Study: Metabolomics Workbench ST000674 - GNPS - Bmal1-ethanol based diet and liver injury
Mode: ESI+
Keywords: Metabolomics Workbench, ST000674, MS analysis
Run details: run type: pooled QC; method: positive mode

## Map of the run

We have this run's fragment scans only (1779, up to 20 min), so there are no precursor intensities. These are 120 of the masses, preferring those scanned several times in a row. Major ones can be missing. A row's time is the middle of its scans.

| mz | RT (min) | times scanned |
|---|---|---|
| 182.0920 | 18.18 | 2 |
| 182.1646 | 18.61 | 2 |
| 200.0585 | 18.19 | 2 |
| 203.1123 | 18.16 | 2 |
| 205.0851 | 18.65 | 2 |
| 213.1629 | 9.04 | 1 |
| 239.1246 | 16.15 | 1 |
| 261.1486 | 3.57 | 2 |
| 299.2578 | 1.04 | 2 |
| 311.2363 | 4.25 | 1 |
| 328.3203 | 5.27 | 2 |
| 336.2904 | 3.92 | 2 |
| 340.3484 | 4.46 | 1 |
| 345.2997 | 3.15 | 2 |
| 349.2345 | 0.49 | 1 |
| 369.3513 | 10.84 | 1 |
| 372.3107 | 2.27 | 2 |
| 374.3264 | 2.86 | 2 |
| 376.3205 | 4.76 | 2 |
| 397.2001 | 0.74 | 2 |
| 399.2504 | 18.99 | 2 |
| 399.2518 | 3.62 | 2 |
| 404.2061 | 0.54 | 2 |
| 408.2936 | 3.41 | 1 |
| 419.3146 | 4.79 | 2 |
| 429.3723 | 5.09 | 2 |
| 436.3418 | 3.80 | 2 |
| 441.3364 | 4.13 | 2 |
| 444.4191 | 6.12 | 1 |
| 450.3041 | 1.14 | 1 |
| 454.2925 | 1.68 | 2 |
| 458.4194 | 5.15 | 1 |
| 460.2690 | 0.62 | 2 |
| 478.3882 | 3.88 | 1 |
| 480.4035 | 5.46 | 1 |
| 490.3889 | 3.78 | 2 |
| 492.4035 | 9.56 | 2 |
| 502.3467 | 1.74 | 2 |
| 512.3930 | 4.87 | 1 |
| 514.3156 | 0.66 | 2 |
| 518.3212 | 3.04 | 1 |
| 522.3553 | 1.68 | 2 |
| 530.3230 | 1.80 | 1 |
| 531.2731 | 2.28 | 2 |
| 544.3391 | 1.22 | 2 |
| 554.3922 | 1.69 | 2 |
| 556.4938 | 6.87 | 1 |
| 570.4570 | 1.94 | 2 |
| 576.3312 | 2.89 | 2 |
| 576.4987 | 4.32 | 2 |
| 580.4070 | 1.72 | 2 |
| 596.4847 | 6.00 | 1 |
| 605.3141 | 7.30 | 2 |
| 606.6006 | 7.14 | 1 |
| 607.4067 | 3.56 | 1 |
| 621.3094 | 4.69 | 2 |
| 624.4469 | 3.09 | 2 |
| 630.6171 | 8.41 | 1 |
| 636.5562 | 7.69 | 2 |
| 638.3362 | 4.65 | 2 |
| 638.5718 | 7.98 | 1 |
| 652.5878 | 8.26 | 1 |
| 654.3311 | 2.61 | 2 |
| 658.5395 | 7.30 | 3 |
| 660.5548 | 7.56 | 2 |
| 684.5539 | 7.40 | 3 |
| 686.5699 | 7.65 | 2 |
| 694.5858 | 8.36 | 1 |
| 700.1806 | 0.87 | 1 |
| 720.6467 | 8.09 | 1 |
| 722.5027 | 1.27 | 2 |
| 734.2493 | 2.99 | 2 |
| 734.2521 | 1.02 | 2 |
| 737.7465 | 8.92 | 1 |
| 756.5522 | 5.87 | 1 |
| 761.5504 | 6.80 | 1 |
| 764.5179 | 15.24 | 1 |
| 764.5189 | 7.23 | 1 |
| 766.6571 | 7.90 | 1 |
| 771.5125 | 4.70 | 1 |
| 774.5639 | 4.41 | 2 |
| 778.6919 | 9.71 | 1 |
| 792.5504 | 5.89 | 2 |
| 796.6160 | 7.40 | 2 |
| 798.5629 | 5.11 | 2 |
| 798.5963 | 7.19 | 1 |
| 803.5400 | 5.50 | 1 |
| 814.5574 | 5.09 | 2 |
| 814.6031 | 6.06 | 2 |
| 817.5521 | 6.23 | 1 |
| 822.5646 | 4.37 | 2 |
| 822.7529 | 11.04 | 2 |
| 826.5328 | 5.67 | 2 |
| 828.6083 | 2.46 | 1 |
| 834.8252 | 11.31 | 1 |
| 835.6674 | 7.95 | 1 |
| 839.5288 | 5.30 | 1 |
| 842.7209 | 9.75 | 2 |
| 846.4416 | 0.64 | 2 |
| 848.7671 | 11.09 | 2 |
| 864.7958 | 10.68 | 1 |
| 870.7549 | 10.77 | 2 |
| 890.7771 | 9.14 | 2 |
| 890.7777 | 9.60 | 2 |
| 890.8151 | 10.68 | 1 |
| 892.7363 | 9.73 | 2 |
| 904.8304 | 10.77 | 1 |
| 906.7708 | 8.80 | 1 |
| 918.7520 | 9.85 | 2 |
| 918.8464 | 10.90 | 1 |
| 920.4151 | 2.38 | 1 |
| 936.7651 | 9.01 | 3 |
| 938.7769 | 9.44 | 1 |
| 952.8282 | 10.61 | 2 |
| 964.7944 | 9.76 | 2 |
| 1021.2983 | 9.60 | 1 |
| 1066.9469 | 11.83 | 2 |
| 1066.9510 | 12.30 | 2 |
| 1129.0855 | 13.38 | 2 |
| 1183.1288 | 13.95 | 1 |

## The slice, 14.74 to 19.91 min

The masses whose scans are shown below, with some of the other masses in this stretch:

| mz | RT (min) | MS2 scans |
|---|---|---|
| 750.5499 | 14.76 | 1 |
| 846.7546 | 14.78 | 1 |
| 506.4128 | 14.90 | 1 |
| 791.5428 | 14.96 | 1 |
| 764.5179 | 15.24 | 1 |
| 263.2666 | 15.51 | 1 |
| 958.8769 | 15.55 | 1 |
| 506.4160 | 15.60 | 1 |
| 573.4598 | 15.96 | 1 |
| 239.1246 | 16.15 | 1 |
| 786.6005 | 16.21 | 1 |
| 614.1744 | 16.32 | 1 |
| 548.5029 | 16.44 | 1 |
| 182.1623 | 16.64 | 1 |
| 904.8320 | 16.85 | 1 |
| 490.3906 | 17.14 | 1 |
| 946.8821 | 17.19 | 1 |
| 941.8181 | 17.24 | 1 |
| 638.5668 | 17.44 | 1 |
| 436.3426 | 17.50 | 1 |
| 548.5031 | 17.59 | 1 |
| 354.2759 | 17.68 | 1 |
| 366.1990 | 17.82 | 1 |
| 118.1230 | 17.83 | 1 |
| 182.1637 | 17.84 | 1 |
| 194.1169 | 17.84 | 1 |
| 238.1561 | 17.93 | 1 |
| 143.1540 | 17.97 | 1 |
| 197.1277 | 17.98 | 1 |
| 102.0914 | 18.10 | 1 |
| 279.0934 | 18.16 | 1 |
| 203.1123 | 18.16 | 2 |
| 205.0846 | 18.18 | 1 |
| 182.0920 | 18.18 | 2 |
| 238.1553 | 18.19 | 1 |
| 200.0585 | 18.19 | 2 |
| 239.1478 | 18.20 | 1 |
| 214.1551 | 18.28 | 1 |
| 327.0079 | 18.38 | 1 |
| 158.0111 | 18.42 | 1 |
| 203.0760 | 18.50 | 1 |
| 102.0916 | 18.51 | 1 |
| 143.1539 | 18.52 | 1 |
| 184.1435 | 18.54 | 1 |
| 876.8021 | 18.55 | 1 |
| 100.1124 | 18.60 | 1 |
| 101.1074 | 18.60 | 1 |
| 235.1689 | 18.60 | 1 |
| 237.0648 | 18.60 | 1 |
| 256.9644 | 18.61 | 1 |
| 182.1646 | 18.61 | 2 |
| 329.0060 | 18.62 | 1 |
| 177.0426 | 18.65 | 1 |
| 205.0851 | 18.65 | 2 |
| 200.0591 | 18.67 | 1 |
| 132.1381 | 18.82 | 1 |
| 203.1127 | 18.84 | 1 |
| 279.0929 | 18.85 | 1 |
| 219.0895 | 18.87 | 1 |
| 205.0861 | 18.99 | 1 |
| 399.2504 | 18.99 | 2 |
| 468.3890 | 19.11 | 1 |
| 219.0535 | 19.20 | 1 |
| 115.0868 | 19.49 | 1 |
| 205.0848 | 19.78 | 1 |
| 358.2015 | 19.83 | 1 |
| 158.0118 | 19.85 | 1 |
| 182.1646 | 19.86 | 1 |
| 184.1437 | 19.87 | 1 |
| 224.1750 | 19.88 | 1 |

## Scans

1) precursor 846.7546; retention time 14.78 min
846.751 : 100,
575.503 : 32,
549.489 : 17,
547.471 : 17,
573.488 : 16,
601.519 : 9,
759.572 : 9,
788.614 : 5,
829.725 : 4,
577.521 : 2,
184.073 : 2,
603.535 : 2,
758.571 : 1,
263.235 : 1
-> triacylglycerol; TG 50:3; C53H96O6; [M+NH4]+. Sum composition; the individual chains are not resolved.
Assigned peaks:
  846.751 C53H100NO6+ precursor
  829.725 C53H97O6+ (NH3 lost)
  603.535 C39H71O4+
  601.519 C39H69O4+
  577.521 C37H69O4+
  575.503 C37H67O4+
  573.488 C37H65O4+
  549.489 C35H65O4+
  547.471 C35H63O4+

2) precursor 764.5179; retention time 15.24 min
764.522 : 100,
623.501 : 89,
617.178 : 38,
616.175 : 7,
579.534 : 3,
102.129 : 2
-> phosphatidylethanolamine; PE 38:6; C43H74NO8P; [M+H]+.

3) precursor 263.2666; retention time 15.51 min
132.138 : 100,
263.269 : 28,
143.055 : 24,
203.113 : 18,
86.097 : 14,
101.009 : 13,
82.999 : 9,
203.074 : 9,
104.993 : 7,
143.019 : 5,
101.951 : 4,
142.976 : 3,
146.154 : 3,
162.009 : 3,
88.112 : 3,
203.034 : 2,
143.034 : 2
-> The ion at 132.138 would be the monomer if this is a proton-bound dimer. No confident formula. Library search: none.

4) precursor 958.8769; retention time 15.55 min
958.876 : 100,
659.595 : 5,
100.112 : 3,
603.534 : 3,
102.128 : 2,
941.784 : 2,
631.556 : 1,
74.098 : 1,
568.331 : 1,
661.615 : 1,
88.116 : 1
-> Ion formula C61H116NO6+; adduct and structure open. Class: Glycerolipids.
Assigned peaks:
  958.876 C61H116NO6+ precursor
  661.615 C43H81O4+
  659.595 C43H79O4+
  631.556 C40H73NO4+•
  603.534 C39H71O4+

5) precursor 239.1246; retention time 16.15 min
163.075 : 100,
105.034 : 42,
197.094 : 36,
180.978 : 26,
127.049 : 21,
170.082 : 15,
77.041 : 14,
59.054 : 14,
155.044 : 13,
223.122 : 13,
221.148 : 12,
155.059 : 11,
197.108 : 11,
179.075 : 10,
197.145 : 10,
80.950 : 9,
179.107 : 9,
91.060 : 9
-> No confident formula. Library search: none.

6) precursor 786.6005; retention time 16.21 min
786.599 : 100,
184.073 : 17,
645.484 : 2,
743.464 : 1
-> Ion formula C44H85NO8P+; adduct and structure open. Class: Glycerophospholipids.
Assigned peaks:
  786.599 C44H85NO8P+ precursor
  645.484 C36H70O7P+ (C8H15NO lost)
  184.073 C5H15NO4P+

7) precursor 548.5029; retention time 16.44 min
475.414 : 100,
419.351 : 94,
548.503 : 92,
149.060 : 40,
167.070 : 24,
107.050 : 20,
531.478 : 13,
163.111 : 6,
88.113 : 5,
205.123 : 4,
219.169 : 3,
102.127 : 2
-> Likely Irganox 1076, CCCCCCCCCCCCCCCCCCOC(=O)CCc1cc(C(C)(C)C)c(O)c(C(C)(C)C)c1 or a close isomer (C35H62O3, [M+NH4]+). Class: Fatty Acyls.
Ranked candidates for C35H62O3 [M+NH4]+:
  0.39 Irganox 1076, CCCCCCCCCCCCCCCCCCOC(=O)CCc1cc(C(C)(C)C)c(O)c(C(C)(C)C)c1
  0.03 octadecyl 3-(2,3-ditert-butyl-4-hydroxyphenyl)propanoate, CCCCCCCCCCCCCCCCCCOC(=O)CCc1ccc(O)c(C(C)(C)C)c1C(C)(C)C
  0.58 other
Assigned peaks:
  548.503 C35H66NO3+ precursor
  531.478 C35H63O3+ (NH3 lost)
  475.414 C31H55O3+ (C4H11N lost)
  419.351 C27H47O3+ (C8H19N lost)
  205.123 C13H17O2+
  167.070 C9H11O3+
  149.060 C9H9O2+
  107.050 C7H7O+

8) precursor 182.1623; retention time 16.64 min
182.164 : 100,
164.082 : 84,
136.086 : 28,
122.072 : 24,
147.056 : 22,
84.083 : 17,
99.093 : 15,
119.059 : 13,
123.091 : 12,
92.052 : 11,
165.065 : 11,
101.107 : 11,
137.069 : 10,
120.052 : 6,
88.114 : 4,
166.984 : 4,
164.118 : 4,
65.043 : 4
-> Fragments with one fitting formula: 101.107 C5H13N2+. No confident formula. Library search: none.

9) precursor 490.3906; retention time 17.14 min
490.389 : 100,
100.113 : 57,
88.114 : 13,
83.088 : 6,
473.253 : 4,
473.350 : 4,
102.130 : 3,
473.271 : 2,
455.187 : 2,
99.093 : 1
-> Fragments with one fitting formula: 100.113 C6H14N+. Candidate ion formulas, none certain: C30H52NO4+, score 0.10. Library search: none.

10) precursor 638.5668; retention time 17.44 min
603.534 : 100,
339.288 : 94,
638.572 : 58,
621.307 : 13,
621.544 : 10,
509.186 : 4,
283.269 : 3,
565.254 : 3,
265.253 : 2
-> diacylglycerol; DG 18:1_18:1; C39H72O5; [M+NH4]+.
Assigned peaks:
  638.572 C39H76NO5+ precursor
  621.544 C39H73O5+ (NH3 lost)
  603.534 C39H71O4+ (H2O + NH3 lost)
  339.288 C21H39O3+

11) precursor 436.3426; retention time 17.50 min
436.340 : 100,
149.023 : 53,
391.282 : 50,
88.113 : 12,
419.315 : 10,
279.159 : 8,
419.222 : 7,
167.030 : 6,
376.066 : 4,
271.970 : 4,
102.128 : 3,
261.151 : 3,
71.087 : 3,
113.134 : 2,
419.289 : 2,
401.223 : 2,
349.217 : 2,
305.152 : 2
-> Tentative composition C26H46NO4+. This spectrum alone may not be enough to confirm it.

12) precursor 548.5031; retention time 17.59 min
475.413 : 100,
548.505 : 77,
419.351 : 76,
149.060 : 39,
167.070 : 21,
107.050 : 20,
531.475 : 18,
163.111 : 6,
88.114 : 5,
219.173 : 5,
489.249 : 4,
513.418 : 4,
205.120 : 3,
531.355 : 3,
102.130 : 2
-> Likely Irganox 1076, CCCCCCCCCCCCCCCCCCOC(=O)CCc1cc(C(C)(C)C)c(O)c(C(C)(C)C)c1 or a close isomer (C35H62O3, [M+NH4]+). Class: Fatty Acyls.
Ranked candidates for C35H62O3 [M+NH4]+:
  0.38 Irganox 1076, CCCCCCCCCCCCCCCCCCOC(=O)CCc1cc(C(C)(C)C)c(O)c(C(C)(C)C)c1
  0.03 octadecyl 3-(2,3-ditert-butyl-4-hydroxyphenyl)propanoate, CCCCCCCCCCCCCCCCCCOC(=O)CCc1ccc(O)c(C(C)(C)C)c1C(C)(C)C
  0.59 other
Assigned peaks:
  548.505 C35H66NO3+ precursor
  531.475 C35H63O3+ (NH3 lost)
  475.413 C31H55O3+ (C4H11N lost)
  419.351 C27H47O3+ (C8H19N lost)
  167.070 C9H11O3+
  163.111 C11H15O+
  149.060 C9H9O2+
  107.050 C7H7O+

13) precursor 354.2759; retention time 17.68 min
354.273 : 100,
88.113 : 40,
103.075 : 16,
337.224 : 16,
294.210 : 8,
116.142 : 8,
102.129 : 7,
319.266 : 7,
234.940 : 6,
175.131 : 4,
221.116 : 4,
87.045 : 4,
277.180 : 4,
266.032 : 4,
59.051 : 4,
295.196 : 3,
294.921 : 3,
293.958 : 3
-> Fragments with one fitting formula: 102.129 C6H16N+, 88.113 C5H14N+, 87.045 C4H7O2+. No confident formula. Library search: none.

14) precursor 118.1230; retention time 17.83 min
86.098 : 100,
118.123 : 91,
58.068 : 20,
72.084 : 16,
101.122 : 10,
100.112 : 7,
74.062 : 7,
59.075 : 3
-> Mass differences fit CH4O to 86.098. Fragments with one fitting formula: 100.112 C6H14N+. No confident formula. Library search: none.

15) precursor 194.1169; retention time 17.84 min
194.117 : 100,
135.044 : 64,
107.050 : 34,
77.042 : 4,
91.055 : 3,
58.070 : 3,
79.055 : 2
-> Ion formula C11H16NO2+; adduct and structure open.
Assigned peaks:
  194.117 C11H16NO2+ precursor
  135.044 C8H7O2+ (C3H9N lost)
  107.050 C7H7O+ (C4H9NO lost)
  91.055 C7H7+ (C4H9NO2 lost)

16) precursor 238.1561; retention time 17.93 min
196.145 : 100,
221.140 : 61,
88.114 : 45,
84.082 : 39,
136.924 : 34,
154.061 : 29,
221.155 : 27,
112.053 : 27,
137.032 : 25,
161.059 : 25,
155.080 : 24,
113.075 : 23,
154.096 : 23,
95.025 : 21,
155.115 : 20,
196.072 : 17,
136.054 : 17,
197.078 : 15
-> No confident formula. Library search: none.

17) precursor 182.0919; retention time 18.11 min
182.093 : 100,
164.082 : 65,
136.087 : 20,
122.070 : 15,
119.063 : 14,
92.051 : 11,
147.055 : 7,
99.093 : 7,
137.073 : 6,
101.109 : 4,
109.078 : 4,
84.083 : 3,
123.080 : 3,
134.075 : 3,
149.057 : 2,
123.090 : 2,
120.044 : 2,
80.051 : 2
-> Likely formula C8H11N3O2 ([M+H]+, ion C8H12N3O2+).
Assigned peaks:
  182.093 C8H12N3O2+ precursor
  164.082 C8H10N3O+ (H2O lost)
  147.055 C8H7N2O+ (H2O + NH3 lost)
  136.087 C7H10N3+ (CH2O2 lost)
  99.093 C5H11N2+ (C3HNO2 lost)
  92.051 C6H6N+ (C2H6N2O2 lost)

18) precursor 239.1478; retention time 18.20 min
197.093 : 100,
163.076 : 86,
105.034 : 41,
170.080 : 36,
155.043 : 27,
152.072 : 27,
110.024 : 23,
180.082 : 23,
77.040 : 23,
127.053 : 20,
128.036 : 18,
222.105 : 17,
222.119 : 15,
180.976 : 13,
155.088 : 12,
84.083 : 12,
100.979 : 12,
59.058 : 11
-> No confident formula. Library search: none.

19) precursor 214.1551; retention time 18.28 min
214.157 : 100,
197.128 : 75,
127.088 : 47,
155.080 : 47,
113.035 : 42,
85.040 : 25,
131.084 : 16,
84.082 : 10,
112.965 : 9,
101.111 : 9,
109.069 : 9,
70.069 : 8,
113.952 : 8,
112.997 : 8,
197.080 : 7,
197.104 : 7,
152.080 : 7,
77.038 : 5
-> Tentative composition C10H20N3O2+. This scan alone may not settle the call.

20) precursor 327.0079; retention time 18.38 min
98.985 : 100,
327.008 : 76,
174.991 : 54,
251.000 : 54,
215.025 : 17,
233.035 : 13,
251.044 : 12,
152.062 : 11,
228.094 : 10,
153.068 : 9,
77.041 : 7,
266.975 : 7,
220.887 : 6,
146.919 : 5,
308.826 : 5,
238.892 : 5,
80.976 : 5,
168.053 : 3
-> Likely formula C9H18Cl3O4P ([M+H]+, ion C9H19Cl3O4P+).

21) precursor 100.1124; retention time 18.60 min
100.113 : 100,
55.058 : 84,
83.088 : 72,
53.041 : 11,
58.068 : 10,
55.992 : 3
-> Ion formula C6H14N+; adduct and structure open.

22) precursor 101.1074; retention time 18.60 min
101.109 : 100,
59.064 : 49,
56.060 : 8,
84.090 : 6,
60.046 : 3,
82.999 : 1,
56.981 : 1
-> Tentative composition C5H13N2+. May be an in-source fragment.

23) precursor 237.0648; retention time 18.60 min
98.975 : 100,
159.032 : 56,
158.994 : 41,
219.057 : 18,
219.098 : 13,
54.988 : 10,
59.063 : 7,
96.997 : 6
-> Likely metal adduct ion.

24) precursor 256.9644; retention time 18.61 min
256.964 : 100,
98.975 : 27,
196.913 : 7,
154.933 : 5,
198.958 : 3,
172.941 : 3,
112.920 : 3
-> Likely inorganic or metal-containing ion.

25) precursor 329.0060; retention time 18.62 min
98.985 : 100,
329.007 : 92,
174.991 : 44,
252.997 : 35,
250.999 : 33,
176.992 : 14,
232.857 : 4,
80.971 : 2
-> Tentative composition C9H19Cl3O4P+. The selected precursor is its M+2 isotope peak.

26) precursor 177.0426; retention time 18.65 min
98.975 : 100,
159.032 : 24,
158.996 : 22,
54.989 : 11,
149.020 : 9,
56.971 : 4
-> Likely metal adduct ion.

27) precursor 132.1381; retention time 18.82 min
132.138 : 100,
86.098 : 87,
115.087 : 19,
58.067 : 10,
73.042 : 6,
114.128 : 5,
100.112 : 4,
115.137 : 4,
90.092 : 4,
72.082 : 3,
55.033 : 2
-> Tentative composition C7H18NO+. This spectrum alone may not be enough to confirm it.

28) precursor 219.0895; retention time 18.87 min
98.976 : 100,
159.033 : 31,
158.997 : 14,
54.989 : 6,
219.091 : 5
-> Likely metal adduct ion.

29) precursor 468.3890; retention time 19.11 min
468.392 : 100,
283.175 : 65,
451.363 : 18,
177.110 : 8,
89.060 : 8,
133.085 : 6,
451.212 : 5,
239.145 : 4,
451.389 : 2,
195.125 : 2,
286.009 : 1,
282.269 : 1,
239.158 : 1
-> Tentatively Hexaethylene glycol monododecyl ether, CCCCCCCCCCCCOCCOCCOCCOCCOCCOCCO or a related isomer (C24H50O7, [M+NH4]+). Class: Organooxygen compounds.
Ranked candidates for C24H50O7 [M+NH4]+:
  0.27 Hexaethylene glycol monododecyl ether, CCCCCCCCCCCCOCCOCCOCCOCCOCCOCCO
  0.04 CCCCCCCCCCC(C)OCCOCCOCCOCCOCCOCCO (in silico)
  0.03 CCCCCCCC(CCCC)OCCOCCOCCOCCOCCOCCO
  0.66 other
Assigned peaks:
  468.392 C24H54NO7+ precursor
  451.363 C24H51O7+ (NH3 lost)
  283.175 C12H27O7+ (C12H27N lost)

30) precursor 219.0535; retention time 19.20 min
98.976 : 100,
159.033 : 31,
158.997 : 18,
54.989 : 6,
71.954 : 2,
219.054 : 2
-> Likely metal adduct ion.

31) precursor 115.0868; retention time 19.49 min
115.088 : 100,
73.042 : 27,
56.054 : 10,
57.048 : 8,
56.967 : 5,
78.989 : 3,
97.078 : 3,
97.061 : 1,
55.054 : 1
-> Likely formula C5H10N2O ([M+H]+, ion C5H11N2O+).

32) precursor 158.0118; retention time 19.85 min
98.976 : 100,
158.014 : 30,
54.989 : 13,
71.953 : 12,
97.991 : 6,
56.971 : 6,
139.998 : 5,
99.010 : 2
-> Likely inorganic or metal-containing ion.

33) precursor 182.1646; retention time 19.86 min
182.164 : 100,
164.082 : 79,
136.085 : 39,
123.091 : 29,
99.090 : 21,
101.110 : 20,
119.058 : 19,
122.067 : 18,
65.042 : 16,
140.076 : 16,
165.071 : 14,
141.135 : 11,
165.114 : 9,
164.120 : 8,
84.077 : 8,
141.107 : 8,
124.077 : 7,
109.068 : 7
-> Tentative composition C10H20N3+. This scan alone may not settle the call.

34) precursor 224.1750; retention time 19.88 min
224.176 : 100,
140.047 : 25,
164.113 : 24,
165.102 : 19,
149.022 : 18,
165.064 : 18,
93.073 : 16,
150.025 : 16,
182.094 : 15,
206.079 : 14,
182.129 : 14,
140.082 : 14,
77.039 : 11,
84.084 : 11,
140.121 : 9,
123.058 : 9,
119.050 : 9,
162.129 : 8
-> Mass differences fit C3H6 to 182.129, C3H9N to 165.102. Fragments with one fitting formula: 77.039 C6H5+. No confident formula. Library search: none.

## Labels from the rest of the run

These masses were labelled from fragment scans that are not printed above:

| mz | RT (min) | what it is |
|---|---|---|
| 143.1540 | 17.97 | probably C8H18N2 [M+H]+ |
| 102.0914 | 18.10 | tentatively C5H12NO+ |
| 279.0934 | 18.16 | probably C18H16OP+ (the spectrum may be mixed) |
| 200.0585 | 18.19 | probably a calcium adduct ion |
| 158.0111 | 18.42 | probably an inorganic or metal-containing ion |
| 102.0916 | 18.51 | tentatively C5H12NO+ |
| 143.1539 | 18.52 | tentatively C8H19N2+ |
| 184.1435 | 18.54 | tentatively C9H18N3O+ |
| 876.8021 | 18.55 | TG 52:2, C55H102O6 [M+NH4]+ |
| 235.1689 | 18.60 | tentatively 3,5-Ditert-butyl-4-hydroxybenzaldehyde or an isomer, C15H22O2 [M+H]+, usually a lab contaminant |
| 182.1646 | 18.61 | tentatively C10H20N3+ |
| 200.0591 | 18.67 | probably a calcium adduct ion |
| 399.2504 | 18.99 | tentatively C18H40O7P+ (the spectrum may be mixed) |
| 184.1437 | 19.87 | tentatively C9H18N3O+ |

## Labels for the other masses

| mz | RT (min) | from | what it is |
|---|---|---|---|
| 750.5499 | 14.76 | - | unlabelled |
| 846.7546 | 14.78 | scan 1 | TG 50:3, C53H96O6 [M+NH4]+ |
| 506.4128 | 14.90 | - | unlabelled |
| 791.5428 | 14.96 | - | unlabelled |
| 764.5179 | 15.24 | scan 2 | PE 38:6, C43H74NO8P [M+H]+ |
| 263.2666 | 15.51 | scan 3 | unlabelled |
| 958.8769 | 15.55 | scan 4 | C61H116NO6+ |
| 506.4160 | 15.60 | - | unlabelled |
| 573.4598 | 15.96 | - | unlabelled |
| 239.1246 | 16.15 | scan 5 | unlabelled |
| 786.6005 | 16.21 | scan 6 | C44H85NO8P+ |
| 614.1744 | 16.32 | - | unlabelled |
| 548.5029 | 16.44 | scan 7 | likely Irganox 1076 or an isomer, C35H62O3 [M+NH4]+, usually a lab contaminant |
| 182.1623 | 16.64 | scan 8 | unlabelled |
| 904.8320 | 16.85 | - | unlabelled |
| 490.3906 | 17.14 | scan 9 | unlabelled |
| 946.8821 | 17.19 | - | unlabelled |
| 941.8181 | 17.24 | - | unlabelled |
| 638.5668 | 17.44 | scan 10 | DG 18:1_18:1, C39H72O5 [M+NH4]+ |
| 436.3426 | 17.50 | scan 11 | tentatively C26H46NO4+ |
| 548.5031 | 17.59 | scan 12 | likely Irganox 1076 or an isomer, C35H62O3 [M+NH4]+, usually a lab contaminant |
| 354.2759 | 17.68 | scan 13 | unlabelled |
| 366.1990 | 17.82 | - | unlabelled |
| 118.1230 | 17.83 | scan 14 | unlabelled |
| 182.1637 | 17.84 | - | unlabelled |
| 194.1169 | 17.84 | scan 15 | C11H16NO2+ |
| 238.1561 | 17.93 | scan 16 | unlabelled |
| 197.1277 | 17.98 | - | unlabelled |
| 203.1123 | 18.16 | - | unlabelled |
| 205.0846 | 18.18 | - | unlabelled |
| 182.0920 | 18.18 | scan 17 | probably C8H11N3O2 [M+H]+ |
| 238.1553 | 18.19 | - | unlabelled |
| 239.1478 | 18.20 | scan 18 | unlabelled |
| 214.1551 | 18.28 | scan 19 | tentatively C10H20N3O2+ |
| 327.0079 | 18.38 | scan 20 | probably C9H18Cl3O4P [M+H]+ |
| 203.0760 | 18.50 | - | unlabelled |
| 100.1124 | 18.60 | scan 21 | probably C6H14N+ |
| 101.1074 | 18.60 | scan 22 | tentatively C5H13N2+ |
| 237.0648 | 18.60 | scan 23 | probably a metal adduct ion |
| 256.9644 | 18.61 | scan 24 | probably an inorganic or metal-containing ion |
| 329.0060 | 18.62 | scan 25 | perhaps an isotope peak of C9H19Cl3O4P+ |
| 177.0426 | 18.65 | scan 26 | probably a metal adduct ion |
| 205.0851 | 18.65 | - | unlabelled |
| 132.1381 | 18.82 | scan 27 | tentatively C7H18NO+ |
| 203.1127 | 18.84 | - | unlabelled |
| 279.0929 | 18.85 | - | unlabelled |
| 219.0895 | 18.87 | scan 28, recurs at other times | probably a metal adduct ion (perhaps background, or a peak's tail) |
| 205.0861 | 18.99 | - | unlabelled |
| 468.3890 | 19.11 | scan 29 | tentatively Hexaethylene glycol monododecyl ether or an isomer, C24H50O7 [M+NH4]+, usually a lab contaminant |
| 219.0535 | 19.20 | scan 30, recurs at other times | probably a metal adduct ion (perhaps background, or a peak's tail) |
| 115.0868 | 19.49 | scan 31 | probably C5H10N2O [M+H]+ |
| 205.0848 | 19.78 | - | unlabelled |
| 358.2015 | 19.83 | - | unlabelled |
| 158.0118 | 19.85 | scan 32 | probably an inorganic or metal-containing ion |
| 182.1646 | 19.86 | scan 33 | tentatively C10H20N3+ |
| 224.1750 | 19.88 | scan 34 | unlabelled |